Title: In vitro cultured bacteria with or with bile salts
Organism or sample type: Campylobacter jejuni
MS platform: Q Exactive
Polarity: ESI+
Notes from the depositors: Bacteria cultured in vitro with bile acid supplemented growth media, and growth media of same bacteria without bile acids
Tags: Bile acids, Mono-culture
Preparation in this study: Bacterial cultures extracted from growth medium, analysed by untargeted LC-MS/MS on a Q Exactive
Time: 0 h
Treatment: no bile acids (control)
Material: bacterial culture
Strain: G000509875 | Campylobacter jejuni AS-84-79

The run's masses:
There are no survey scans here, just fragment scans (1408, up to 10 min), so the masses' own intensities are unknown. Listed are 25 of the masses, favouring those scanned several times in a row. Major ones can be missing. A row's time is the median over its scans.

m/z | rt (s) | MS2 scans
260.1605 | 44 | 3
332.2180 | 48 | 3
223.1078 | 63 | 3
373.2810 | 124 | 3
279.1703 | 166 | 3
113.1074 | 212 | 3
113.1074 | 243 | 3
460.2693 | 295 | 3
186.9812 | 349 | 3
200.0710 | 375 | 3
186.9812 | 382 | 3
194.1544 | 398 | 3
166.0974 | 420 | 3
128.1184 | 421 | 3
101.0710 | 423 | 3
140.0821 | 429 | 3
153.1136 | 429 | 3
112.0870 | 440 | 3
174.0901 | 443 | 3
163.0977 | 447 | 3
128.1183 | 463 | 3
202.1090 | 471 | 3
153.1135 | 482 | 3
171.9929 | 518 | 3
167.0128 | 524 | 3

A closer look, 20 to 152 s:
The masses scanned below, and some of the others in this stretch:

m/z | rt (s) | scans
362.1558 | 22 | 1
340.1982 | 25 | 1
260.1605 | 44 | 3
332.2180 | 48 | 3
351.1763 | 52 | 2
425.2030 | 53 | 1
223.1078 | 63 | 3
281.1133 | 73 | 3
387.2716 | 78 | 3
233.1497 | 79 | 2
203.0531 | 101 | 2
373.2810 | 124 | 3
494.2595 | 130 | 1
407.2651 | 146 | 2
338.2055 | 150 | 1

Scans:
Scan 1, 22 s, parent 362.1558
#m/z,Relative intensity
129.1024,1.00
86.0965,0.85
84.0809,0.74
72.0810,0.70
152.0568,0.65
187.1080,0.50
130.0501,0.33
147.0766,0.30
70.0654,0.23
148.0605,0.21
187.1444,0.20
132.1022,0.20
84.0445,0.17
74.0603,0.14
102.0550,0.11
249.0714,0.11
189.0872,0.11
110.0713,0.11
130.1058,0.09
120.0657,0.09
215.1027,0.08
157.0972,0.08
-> C14H24N3O8+; most likely C14H23N3O8 as [M+H]+. No structure assigned. Confidence 1.00.
Peak formulas, by exact mass:
  249.0714 C8H13N2O7+ (loss of C6H11NO)
  215.1027 C9H15N2O4+ (loss of C5H9NO4)
  189.0872 C7H13N2O4+ (loss of C7H11NO4)
  187.1444 C9H19N2O2+ (loss of C5H5NO6)
  187.1080 C8H15N2O3+ (loss of C6H9NO5)
  157.0972 C7H13N2O2+
  148.0605 C5H10NO4+
  147.0766 C5H11N2O3+
  132.1022 C6H14NO2+
  130.0501 C5H8NO3+
  129.1024 C6H13N2O+
  120.0657 C4H10NO3+
  110.0713 C5H8N3+
  102.0550 C4H8NO2+
  86.0965 C5H12N+
  84.0809 C5H10N+
  84.0445 C4H6NO+
  74.0603 C3H8NO+
  72.0810 C4H10N+
  70.0654 C4H8N+

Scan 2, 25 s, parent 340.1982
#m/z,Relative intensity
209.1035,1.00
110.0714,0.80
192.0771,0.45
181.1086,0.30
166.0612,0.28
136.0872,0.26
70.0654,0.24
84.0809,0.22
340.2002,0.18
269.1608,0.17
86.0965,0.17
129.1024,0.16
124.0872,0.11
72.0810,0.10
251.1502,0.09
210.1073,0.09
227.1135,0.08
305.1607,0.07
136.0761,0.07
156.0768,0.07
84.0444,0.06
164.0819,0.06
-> C15H26N5O4+; most likely C15H25N5O4 as [M+H]+. No structure assigned. Confidence 0.96. Likely class: Polypeptides.
Candidates for C15H25N5O4 [M+H]+, with the chance of each:
  CCC(C)C(NC(=O)C(Cc1cnc[nH]1)NC(=O)C(C)N)C(=O)O, p=0.14
  CC(C)CC(NC(=O)C(Cc1cnc[nH]1)NC(=O)C(C)N)C(=O)O, p=0.13
  other, p=0.73
Peak formulas, by exact mass:
  340.2002 precursor
  305.1607 C15H21N4O3+ (loss of H2O + NH3)
  269.1608 C12H21N4O3+ (loss of C3H5NO)
  251.1502 C12H19N4O2+ (loss of C3H7NO2)
  227.1135 C9H15N4O3+ (loss of C6H11NO)
  209.1035 C9H13N4O2+ (loss of C6H13NO2)
  192.0771 C9H10N3O2+ (loss of C6H16N2O2)
  181.1086 C8H13N4O+ (loss of C7H13NO3)
  166.0612 C7H8N3O2+ (loss of C8H18N2O2)
  164.0819 C8H10N3O+ (loss of C7H16N2O3)
  156.0768 C6H10N3O2+ (loss of C9H16N2O2)
  136.0872 C7H10N3+
  136.0761 C8H10NO+
  129.1024 C6H13N2O+
  124.0872 C6H10N3+
  110.0714 C5H8N3+
  86.0965 C5H12N+
  84.0809 C5H10N+
  84.0444 C4H6NO+
  72.0810 C4H10N+
  70.0654 C4H8N+

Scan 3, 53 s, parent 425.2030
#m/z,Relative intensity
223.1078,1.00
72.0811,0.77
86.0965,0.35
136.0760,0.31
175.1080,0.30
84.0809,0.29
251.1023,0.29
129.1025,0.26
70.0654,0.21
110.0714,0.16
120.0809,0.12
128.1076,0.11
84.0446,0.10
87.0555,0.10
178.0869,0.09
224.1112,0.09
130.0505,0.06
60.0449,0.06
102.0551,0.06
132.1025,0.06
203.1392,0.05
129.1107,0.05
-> C19H29N4O7+; most likely C19H28N4O7 as [M+H]+. No structure assigned. Confidence 0.97. Likely class: Polypeptides.
Candidates for C19H28N4O7 [M+H]+, with the chance of each:
  CC(C)C(NC(=O)C(Cc1ccc(O)cc1)NC(=O)C(N)CO)C(=O)NCC(=O)O (in silico), p=0.20
  other, p=0.80
Peak formulas, by exact mass:
  251.1023 C12H15N2O4+ (loss of C7H14N2O3)
  223.1078 C11H15N2O3+
  203.1392 C9H19N2O3+
  178.0869 C10H12NO2+
  175.1080 C7H15N2O3+
  136.0760 C8H10NO+
  132.1025 C6H14NO2+
  130.0505 C5H8NO3+
  129.1025 C6H13N2O+
  128.1076 C7H14NO+
  120.0809 C8H10N+
  110.0714 C5H8N3+
  102.0551 C4H8NO2+
  87.0555 C3H7N2O+
  86.0965 C5H12N+
  84.0809 C5H10N+
  84.0446 C4H6NO+
  72.0811 C4H10N+
  70.0654 C4H8N+
  60.0449 C2H6NO+

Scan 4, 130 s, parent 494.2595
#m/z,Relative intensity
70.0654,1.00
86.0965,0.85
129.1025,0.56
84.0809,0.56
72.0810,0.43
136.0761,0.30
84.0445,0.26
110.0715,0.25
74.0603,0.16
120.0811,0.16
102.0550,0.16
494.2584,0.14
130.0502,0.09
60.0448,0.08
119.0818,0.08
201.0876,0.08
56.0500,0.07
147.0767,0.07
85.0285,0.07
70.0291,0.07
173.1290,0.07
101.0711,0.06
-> C21H37N5NaO7+; most likely C21H37N5O7 as [M+Na]+. No structure assigned. Confidence 0.91. Likely class: Polypeptides. This ion alone may not settle the call.
Peak formulas, by exact mass:
  494.2584 precursor
  201.0876 C8H13N2O4+
  173.1290 C8H17N2O2+
  147.0767 C5H11N2O3+
  136.0761 C8H10NO+
  130.0502 C5H8NO3+
  129.1025 C6H13N2O+
  120.0811 C8H10N+
  119.0818 C4H11N2O2+
  110.0715 C5H8N3+
  102.0550 C4H8NO2+
  101.0711 C4H9N2O+
  86.0965 C5H12N+
  85.0285 C4H5O2+
  84.0809 C5H10N+
  84.0445 C4H6NO+
  74.0603 C3H8NO+
  72.0810 C4H10N+
  70.0654 C4H8N+
  70.0291 C3H4NO+
  60.0448 C2H6NO+
  56.0500 C3H6N+

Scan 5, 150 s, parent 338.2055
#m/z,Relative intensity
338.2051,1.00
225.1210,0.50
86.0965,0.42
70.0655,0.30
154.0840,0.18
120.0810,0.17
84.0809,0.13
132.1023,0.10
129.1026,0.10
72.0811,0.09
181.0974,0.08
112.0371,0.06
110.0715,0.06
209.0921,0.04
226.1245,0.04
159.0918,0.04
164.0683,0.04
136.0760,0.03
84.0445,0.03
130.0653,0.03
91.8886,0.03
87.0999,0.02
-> C15H29N3NaO4+; most likely C15H29N3O4 as [M+Na]+. No structure assigned. Confidence 0.95.
Peak formulas, by exact mass:
  338.2051 precursor
  225.1210 C9H18N2NaO3+ (loss of C6H11NO)
  181.0974 C9H13N2O2+
  164.0683 C7H11NNaO2+ (loss of C8H18N2O2)
  159.0918 C10H11N2+
  154.0840 C6H13NNaO2+ (loss of C9H16N2O2)
  136.0760 C8H10NO+
  132.1023 C6H14NO2+
  130.0653 C9H8N+
  129.1026 C6H13N2O+
  120.0810 C8H10N+
  112.0371 C3H7NNaO2+
  110.0715 C5H8N3+
  86.0965 C5H12N+
  84.0809 C5H10N+
  84.0445 C4H6NO+
  72.0811 C4H10N+
  70.0655 C4H8N+

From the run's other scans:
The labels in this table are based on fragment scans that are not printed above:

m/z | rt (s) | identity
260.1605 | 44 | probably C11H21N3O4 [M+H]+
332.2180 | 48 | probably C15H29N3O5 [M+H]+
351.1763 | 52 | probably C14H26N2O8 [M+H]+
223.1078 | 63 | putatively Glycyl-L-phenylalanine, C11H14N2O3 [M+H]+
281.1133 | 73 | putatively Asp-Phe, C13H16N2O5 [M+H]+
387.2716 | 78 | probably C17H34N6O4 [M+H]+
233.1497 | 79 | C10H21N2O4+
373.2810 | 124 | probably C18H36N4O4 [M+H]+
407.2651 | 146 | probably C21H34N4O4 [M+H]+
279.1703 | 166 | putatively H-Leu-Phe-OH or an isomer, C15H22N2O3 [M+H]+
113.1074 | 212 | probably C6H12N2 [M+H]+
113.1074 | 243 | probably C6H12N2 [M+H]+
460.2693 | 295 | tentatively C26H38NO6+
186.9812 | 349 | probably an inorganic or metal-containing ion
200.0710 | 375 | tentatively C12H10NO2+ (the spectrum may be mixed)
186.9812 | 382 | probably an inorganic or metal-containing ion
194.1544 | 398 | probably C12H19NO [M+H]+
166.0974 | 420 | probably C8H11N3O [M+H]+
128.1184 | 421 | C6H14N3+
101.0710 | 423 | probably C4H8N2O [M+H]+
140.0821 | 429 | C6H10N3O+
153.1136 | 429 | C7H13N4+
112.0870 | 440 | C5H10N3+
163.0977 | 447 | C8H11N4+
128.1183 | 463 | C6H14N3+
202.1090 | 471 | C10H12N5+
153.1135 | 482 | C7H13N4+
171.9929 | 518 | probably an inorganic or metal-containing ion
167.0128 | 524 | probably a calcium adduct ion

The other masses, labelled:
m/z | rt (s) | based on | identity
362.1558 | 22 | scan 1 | probably C14H23N3O8 [M+H]+
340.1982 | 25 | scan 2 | probably C15H25N5O4 [M+H]+
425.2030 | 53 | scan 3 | probably C19H28N4O7 [M+H]+
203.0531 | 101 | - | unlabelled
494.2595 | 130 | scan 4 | probably C21H37N5O7 [M+Na]+
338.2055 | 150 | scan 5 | probably C15H29N3O4 [M+Na]+
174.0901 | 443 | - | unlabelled